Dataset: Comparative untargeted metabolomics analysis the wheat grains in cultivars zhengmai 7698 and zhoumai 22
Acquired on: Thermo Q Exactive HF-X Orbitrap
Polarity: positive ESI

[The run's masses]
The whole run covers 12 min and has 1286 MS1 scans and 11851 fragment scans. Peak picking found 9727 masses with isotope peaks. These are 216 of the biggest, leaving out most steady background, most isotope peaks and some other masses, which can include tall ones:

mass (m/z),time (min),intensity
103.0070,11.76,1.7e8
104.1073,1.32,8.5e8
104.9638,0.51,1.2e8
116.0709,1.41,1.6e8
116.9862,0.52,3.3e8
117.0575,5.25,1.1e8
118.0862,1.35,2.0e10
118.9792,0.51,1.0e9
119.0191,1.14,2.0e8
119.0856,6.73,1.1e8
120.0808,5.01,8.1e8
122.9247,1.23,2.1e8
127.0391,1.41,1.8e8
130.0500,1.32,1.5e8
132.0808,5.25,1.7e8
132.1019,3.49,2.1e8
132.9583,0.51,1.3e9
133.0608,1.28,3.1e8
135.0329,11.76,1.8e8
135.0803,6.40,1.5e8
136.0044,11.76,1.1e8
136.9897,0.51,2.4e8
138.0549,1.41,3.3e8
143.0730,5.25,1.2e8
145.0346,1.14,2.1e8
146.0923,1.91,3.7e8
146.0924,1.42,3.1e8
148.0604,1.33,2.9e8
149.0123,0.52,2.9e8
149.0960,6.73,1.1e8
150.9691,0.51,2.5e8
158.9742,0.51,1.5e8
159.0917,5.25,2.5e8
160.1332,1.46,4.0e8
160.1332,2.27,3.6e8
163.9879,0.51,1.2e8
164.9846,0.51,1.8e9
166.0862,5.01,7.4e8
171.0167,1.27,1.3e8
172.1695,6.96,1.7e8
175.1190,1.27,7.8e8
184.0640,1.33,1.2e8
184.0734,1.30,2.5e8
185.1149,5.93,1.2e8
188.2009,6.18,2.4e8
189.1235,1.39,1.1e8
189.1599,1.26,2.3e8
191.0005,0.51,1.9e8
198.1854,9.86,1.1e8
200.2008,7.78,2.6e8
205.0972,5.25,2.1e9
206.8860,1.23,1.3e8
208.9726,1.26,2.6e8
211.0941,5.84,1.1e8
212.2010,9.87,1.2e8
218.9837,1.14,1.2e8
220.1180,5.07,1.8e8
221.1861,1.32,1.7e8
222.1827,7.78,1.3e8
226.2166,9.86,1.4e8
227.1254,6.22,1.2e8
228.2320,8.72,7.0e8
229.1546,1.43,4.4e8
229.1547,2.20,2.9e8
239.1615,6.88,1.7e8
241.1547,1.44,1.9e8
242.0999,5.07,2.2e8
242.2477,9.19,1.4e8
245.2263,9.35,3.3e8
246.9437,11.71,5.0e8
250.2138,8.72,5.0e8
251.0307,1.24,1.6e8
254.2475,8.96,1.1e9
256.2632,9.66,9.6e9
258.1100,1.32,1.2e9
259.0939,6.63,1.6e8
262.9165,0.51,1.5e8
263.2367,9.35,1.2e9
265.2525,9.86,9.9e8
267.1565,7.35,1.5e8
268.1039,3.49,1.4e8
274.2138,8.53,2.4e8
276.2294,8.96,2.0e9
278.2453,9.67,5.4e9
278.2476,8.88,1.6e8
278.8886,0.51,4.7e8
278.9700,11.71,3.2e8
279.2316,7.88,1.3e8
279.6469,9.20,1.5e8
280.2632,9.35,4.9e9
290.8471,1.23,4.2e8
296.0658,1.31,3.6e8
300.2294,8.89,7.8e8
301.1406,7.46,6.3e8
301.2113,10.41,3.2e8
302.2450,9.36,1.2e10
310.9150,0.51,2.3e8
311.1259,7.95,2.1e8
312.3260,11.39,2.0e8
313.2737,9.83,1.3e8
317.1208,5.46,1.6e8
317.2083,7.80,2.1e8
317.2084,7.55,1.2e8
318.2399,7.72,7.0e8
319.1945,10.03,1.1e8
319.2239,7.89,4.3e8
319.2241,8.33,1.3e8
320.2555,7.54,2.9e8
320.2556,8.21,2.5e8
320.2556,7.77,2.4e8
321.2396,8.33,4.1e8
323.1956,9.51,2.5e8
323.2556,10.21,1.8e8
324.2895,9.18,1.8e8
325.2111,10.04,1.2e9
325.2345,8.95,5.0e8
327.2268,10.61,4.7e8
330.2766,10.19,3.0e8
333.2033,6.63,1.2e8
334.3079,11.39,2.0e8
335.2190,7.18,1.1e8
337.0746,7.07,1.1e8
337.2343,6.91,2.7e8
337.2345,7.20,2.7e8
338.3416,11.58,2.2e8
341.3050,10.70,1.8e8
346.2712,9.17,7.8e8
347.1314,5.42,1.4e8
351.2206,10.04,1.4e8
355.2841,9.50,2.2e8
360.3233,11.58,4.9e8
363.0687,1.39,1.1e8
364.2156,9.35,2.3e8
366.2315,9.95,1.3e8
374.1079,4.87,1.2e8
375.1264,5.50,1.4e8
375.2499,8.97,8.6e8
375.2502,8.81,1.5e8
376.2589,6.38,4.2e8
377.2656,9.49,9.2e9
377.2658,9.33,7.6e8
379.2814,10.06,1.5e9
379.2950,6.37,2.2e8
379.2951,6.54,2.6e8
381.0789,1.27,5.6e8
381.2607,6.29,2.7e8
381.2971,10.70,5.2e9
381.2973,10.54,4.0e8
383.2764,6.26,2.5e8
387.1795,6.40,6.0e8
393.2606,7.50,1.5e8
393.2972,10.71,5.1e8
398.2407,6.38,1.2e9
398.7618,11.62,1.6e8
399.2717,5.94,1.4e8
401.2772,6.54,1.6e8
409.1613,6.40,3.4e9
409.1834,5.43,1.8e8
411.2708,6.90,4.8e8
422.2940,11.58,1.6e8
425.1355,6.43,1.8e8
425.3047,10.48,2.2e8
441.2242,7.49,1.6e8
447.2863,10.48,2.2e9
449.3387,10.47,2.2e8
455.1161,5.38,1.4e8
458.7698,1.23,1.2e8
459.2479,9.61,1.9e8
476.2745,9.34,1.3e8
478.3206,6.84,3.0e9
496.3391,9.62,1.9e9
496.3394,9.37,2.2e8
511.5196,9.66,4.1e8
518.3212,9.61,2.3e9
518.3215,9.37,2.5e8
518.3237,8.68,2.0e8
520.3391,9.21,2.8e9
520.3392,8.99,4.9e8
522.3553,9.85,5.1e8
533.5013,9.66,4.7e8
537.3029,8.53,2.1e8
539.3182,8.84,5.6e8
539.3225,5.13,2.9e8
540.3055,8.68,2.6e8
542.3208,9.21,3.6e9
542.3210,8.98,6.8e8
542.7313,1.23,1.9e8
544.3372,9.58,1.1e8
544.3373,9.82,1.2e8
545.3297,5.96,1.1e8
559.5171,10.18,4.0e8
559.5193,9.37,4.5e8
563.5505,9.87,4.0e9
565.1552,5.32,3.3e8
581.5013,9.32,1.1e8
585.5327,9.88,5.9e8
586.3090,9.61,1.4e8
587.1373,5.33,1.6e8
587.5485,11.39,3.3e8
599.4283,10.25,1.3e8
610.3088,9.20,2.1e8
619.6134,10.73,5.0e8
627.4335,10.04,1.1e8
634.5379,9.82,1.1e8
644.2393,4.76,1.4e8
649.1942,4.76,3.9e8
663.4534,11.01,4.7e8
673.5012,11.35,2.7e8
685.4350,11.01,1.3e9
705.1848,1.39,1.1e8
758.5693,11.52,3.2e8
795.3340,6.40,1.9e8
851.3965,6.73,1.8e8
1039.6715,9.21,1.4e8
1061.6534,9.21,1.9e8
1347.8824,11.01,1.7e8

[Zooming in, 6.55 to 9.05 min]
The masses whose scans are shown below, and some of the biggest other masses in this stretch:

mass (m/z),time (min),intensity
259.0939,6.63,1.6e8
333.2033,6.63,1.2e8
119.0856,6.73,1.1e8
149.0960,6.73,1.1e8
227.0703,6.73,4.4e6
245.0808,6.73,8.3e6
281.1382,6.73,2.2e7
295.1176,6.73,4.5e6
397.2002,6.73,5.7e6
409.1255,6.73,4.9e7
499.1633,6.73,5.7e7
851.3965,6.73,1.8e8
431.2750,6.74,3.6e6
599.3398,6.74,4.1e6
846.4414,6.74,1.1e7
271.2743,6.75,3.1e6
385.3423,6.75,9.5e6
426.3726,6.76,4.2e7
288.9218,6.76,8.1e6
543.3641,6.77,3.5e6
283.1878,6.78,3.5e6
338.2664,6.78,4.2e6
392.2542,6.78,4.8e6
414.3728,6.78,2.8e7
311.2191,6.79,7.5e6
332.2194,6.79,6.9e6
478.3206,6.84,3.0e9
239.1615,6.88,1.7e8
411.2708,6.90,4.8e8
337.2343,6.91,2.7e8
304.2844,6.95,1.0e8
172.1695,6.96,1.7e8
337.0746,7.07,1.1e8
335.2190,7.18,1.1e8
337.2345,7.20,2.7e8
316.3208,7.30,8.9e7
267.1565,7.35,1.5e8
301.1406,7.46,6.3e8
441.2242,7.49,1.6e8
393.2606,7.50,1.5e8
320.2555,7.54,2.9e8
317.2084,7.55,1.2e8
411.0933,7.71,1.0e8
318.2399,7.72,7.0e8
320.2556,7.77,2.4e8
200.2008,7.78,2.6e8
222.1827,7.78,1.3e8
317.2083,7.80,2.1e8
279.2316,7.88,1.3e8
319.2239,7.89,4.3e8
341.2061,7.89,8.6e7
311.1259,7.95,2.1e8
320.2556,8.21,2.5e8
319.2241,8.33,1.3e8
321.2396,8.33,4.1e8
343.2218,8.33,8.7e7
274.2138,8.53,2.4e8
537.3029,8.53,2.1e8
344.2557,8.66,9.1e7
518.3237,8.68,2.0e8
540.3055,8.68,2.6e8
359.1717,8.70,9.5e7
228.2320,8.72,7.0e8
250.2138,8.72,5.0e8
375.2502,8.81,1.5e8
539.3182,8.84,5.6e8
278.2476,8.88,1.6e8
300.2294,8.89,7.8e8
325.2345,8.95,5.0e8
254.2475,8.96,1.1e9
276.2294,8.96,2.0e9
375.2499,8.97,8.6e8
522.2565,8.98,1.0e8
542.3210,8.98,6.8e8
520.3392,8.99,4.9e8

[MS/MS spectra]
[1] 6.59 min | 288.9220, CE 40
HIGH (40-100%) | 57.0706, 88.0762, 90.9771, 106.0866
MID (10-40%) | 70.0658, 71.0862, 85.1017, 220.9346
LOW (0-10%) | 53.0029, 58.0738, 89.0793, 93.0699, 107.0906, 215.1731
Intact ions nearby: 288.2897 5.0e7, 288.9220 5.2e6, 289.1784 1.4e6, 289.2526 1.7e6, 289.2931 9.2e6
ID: Reads as inorganic or metal-containing ion. This scan alone may not settle the call. The spectrum may be mixed.

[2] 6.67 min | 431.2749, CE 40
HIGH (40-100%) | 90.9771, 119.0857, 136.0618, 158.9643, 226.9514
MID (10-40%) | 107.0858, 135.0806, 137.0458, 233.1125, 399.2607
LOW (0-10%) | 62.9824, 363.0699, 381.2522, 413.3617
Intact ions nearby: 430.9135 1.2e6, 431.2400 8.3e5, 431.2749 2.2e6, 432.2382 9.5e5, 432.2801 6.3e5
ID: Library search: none. No confident formula. Small ions: 135.0806 C9H11O+, 119.0857 C9H11+, 107.0858 C8H11+. The spectrum may be mixed.

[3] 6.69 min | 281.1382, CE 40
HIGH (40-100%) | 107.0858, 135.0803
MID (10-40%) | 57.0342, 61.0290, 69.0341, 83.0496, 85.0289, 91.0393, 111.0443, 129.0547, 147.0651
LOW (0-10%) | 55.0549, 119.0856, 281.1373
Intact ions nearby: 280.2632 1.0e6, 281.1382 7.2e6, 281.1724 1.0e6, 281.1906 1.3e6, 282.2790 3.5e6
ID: Fragment formulas: 135.0803 C9H11O+, 129.0547 C6H9O3+, 107.0858 C8H11+, 85.0289 C4H5O2+, 69.0341 C4H5O+, 57.0342 C3H5O+. Composition C15H21O5+; not identified further.
Candidates for C15H22O6 [M+H-H2O]+, with the chance of each: Cc1ccc(C2OC(CO)C(O)C(C(O)CO)O2)cc1C (27%); Cc1ccc(C2OCC(O)C(C(O)C(O)CO)O2)cc1C (9%); Cc1ccc(C2OCC(O)C(C(O)C(O)CO)O2)c(C)c1 (7%); none of these (57%)

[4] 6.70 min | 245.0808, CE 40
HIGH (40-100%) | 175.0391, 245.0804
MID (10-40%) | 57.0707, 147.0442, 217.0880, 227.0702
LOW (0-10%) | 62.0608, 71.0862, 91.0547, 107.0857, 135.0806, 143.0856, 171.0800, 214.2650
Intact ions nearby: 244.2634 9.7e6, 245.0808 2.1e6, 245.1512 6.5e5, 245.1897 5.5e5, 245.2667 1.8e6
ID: Composition C14H13O4+; not identified further. Class: Coumarins and derivatives.

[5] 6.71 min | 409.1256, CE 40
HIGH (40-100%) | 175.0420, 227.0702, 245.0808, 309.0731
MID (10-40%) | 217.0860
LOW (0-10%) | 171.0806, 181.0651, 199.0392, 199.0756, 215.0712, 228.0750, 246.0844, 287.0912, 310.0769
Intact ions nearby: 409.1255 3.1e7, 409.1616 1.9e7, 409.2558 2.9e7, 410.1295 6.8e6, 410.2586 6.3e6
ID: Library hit: (9-acetyloxy-8,8-dimethyl-2-oxo-9,10-dihydropyrano[2,3-f]chromen-10-yl) (Z)-2-methylbut-2-enoate; C21H22O7; [M+Na]+; CC=C(C)C(=O)OC1c2c(ccc3ccc(=O)oc23)OC(C)(C)C1OC(C)=O.

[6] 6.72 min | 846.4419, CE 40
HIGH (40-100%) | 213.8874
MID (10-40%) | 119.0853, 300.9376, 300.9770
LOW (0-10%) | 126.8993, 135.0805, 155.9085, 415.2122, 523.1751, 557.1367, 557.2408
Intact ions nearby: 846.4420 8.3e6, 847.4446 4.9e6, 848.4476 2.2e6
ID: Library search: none. No confident formula. Small ions: 135.0805 C9H11O+, 119.0853 C9H11+.

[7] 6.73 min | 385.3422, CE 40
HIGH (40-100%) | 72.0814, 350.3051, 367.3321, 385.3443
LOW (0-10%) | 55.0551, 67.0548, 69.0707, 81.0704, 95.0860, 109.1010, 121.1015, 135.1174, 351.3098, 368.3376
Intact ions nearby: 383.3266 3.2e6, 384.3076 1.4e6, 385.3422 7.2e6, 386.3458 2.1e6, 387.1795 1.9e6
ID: Ion C22H45N2O3+, likely [M+H]+ of C22H44N2O3; structure open.

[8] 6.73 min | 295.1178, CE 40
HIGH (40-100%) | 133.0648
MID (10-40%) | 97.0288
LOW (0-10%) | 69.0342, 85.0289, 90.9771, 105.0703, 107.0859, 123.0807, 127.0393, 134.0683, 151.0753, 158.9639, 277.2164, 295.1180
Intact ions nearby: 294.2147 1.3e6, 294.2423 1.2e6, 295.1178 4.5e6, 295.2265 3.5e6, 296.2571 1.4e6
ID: Composition C15H19O6+; not identified further.

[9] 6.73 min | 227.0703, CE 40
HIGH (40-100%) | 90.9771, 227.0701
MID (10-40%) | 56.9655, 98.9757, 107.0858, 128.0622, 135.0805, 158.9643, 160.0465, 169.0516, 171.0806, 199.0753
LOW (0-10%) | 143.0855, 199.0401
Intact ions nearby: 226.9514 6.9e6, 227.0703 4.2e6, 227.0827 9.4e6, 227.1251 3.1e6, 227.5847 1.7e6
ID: Ion C14H11O3+, likely [M+H]+ of C14H10O3; structure open. The spectrum may be mixed.

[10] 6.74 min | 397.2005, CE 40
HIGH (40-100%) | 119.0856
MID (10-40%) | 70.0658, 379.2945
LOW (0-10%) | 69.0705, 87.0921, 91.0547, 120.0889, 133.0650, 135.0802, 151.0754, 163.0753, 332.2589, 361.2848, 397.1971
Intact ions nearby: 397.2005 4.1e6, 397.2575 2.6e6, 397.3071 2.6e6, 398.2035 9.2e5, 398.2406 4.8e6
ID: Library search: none. No confident formula. Small ions: 119.0856 C9H11+, 70.0658 C4H8N+. Often a marker: 70.0658 (proline immonium); isomers are possible. The spectrum may be mixed.

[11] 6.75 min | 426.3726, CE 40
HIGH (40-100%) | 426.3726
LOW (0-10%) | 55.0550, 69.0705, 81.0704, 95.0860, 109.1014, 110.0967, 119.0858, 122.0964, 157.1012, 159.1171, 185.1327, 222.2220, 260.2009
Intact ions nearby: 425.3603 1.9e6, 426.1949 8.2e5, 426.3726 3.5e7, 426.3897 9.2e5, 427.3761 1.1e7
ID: Tentative composition C29H48NO+.

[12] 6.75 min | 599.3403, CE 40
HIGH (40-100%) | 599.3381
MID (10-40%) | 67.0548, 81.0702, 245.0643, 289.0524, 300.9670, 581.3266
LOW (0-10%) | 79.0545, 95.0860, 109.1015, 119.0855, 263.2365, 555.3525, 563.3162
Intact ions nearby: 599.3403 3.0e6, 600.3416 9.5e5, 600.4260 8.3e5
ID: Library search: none. No confident formula. Mass differences fit CO2 to 555.3525. Small ions: 119.0855 C9H11+, 109.1015 C8H13+, 95.0860 C7H11+, 81.0702 C6H9+, 67.0548 C5H7+.

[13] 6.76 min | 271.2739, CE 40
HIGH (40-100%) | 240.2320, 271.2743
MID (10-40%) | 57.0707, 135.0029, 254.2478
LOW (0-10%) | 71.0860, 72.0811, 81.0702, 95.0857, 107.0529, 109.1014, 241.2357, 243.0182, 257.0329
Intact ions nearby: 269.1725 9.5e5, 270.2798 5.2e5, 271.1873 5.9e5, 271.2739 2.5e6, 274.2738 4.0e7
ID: Ion C16H35N2O+, likely [M+H]+ of C16H34N2O; structure open.
Candidates for C16H34N2O [M+H]+, with the chance of each: N-[3-(methylamino)propyl]dodecanamide, CCCCCCCCCCCC(=O)NCCCNC (49%); none of these (51%)

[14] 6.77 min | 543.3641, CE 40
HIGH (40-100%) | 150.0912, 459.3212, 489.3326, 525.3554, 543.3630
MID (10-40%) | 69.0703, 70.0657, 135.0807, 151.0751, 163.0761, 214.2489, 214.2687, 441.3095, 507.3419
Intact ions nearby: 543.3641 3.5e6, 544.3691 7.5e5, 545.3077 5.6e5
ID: Assigned ions: 525.3554 C28H49N2O7+, 489.3326 C28H45N2O5+, 151.0751 C9H11O2+, 150.0912 C9H12NO+, 70.0657 C4H8N+, 69.0703 C5H9+. Tentative composition C28H51N2O8+.

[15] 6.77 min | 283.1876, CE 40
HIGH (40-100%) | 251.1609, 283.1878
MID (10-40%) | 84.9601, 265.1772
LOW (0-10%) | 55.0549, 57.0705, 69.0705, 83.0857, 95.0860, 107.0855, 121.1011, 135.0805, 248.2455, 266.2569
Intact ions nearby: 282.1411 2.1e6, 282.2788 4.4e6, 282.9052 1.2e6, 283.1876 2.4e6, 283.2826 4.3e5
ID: Assigned product ions: 265.1772 C14H26NaO3+, 107.0855 C8H11+, 57.0705 C4H9+. Ion C14H28NaO4+, likely [M+Na]+ of C14H28O4; structure open.

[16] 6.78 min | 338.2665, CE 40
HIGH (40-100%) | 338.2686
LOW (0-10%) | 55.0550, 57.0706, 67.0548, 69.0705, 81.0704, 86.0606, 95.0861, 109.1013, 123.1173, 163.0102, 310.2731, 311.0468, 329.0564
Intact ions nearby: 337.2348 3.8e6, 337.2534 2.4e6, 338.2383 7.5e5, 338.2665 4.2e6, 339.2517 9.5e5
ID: Composition C18H37NNaO3+; not identified further. Another ion of the same compound would help confirm this.

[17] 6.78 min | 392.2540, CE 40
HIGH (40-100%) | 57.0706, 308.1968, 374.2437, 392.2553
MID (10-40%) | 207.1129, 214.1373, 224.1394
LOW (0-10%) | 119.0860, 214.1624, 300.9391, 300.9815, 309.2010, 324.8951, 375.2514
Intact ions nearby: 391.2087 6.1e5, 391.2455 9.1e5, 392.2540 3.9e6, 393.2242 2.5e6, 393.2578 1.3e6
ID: Peaks explained: 374.2437 C21H32N3O3+, 308.1968 C16H26N3O3+, 57.0706 C4H9+. Ion C21H34N3O4+, likely [M+H]+ of C21H33N3O4; structure open.
Candidates for C21H33N3O4 [M+H]+, with the chance of each: CC(C)(C)C(=O)Nc1cc(NC(=O)C(C)(C)C)c(O)c(NC(=O)C(C)(C)C)c1 (in silico) (19%); none of these (81%)

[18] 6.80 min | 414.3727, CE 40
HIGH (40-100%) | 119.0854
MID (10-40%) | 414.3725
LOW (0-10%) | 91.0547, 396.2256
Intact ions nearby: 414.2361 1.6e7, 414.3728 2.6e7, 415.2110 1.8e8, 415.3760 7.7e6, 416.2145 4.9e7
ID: Tentative composition C28H48NO+.

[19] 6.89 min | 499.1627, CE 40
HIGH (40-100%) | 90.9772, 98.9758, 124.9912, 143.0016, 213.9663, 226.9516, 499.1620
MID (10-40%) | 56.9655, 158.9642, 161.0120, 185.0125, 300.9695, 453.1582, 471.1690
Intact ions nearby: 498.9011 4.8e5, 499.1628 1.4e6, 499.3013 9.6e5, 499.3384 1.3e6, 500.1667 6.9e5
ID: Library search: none. No confident formula. Mass differences fit CO to 471.1690. The spectrum may be mixed.

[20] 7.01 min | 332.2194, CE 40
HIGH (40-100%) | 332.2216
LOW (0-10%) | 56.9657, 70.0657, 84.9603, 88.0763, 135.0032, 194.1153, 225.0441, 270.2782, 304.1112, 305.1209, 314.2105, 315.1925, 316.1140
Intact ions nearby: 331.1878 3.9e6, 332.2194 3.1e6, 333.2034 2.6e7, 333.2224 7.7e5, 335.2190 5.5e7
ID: Fragments: 88.0763 C4H10NO+, 70.0657 C4H8N+. Tentative composition C20H30NO3+.

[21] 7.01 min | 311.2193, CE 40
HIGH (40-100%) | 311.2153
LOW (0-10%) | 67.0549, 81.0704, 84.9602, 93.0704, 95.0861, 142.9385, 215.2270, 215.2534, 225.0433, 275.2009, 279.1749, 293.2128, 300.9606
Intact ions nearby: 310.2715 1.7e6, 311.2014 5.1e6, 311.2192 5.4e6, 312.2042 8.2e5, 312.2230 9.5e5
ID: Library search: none. No confident formula. Small ions: 95.0861 C7H11+, 93.0704 C7H9+, 81.0704 C6H9+, 67.0549 C5H7+. The spectrum may be mixed.

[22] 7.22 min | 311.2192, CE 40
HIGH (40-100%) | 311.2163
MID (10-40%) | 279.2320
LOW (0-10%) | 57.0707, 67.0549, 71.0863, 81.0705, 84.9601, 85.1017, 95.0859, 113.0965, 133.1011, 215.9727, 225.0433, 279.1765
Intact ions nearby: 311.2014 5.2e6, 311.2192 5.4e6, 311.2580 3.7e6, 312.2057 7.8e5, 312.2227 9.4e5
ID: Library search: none. No confident formula. Small ions: 113.0965 C7H13O+, 95.0859 C7H11+, 85.1017 C6H13+, 81.0705 C6H9+, 67.0549 C5H7+. The spectrum may be mixed.

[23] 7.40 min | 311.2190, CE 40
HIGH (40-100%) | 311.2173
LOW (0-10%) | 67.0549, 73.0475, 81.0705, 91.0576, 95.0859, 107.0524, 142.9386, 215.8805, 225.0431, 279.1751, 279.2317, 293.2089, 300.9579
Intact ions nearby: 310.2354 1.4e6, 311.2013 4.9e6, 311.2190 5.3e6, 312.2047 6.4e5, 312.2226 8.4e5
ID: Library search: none. No confident formula. Mass differences fit H2O to 293.2089. Small ions: 95.0859 C7H11+, 81.0705 C6H9+, 67.0549 C5H7+. The spectrum may be mixed.

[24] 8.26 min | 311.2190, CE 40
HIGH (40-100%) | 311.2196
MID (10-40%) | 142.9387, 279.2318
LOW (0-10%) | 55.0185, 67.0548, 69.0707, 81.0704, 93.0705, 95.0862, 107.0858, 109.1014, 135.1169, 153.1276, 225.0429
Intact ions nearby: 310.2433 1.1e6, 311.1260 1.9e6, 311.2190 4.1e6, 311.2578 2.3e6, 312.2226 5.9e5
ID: Ion C16H32NaO4+, likely [M+Na]+ of C16H32O4; structure open. This scan alone may not settle the call. The spectrum may be mixed.

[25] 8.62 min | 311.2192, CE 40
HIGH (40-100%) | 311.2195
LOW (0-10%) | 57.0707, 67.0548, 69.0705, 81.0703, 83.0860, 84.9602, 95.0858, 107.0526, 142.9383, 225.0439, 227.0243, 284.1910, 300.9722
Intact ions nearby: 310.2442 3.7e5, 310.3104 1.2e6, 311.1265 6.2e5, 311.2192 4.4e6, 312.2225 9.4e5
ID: Tentative composition C16H32NaO4+. This scan alone may not settle the call.

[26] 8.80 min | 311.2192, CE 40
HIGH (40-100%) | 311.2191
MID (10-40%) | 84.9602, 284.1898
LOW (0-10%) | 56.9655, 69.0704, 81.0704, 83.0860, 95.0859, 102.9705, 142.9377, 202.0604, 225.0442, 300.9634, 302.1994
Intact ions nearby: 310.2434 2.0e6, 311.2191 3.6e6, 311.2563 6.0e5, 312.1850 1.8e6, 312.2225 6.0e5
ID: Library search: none. No confident formula. Small ions: 95.0859 C7H11+, 83.0860 C6H11+, 81.0704 C6H9+, 69.0704 C5H9+.

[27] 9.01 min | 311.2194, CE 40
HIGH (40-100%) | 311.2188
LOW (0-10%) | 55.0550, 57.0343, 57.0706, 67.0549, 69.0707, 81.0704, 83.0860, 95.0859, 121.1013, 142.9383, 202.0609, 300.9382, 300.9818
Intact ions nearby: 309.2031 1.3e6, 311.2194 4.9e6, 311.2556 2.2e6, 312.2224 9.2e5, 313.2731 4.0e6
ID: Tentative composition C16H32NaO4+.

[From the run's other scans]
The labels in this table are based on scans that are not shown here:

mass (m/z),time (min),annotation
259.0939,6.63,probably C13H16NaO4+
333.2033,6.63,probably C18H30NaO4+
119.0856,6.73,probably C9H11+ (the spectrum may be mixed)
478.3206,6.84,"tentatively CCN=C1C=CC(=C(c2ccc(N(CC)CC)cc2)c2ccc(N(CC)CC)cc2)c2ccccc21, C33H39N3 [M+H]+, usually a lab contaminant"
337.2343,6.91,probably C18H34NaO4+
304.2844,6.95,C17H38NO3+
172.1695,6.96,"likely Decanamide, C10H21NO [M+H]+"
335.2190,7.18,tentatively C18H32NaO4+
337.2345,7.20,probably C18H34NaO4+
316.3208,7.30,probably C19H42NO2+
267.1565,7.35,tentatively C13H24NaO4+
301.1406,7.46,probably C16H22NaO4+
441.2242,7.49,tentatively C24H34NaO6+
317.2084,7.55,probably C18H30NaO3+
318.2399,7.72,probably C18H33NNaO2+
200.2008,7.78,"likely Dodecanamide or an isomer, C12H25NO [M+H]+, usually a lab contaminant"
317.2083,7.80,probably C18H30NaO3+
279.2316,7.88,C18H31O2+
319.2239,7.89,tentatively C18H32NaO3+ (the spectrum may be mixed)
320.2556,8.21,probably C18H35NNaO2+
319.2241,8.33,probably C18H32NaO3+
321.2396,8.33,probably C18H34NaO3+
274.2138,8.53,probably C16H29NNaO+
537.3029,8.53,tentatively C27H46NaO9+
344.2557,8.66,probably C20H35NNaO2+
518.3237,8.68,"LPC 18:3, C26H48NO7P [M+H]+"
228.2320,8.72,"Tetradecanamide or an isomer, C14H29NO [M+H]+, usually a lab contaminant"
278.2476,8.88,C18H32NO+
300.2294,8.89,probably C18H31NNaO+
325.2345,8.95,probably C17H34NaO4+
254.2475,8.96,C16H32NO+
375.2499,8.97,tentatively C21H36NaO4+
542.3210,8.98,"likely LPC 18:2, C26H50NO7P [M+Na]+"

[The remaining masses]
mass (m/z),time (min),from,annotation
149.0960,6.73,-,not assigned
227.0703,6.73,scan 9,probably C14H10O3 [M+H]+ (the spectrum may be mixed)
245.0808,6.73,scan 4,C14H13O4+
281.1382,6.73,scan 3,C15H21O5+
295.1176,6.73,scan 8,C15H19O6+
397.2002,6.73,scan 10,not assigned
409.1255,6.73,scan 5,"putatively (9-acetyloxy-8,8-dimethyl-2-oxo-9,10-dihydropyrano[2,3-f]chromen-10-yl) (Z)-2-methylbut-2-enoate, C21H22O7 [M+Na]+"
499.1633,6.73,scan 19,not assigned
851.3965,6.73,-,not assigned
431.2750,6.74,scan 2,not assigned
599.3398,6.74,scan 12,not assigned
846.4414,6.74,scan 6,not assigned
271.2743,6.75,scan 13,probably C16H34N2O [M+H]+
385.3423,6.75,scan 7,probably C22H44N2O3 [M+H]+
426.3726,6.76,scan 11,tentatively C29H48NO+
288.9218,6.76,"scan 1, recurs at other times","probably an inorganic or metal-containing ion (perhaps background, or a peak's tail)"
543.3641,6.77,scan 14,tentatively C28H51N2O8+
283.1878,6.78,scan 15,probably C14H28O4 [M+Na]+
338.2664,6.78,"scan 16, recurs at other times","probably C18H37NNaO3+ (perhaps background, or a peak's tail)"
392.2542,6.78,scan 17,probably C21H33N3O4 [M+H]+
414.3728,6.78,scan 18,tentatively C28H48NO+
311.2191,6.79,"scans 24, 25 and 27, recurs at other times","probably C16H32O4 [M+Na]+ (the spectrum may be mixed) (perhaps background, or a peak's tail)"
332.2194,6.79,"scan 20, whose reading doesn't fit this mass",not assigned
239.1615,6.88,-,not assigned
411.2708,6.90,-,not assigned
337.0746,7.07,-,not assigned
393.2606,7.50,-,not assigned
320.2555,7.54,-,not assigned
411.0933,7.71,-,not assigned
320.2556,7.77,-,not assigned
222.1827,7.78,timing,"probably [M+Na]+ of the molecule that gives 200.2008 (likely Dodecanamide or an isomer), usually a lab contaminant"
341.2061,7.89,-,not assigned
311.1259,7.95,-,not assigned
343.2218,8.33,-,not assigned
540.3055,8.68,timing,probably [M+Na]+ of the molecule that gives 518.3237 (LPC 18:3)
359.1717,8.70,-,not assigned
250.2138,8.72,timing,"probably [M+Na]+ of the molecule that gives 228.2320 (Tetradecanamide or an isomer), usually a lab contaminant"
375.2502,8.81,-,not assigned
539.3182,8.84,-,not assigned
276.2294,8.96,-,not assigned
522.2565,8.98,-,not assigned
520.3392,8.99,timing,probably [M+H]+ of the molecule that gives 542.3210 (likely LPC 18:2)

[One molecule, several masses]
- At 7.78 min, 2 masses probably come from one molecule, likely Dodecanamide or an isomer (C12H25NO), usually a lab contaminant: 200.2008 [M+H]+ and 222.1827 [M+Na]+.
- At 8.68 min, 2 masses probably come from one molecule, LPC 18:3 (C26H48NO7P): 518.3237 [M+H]+ and 540.3055 [M+Na]+.
- At 8.72 min, 2 masses probably come from one molecule, Tetradecanamide or an isomer (C14H29NO), usually a lab contaminant: 228.2320 [M+H]+ and 250.2138 [M+Na]+.
- At 8.98 min, 2 masses probably come from one molecule, likely LPC 18:2 (C26H50NO7P): 542.3210 [M+Na]+ and 520.3392 [M+H]+.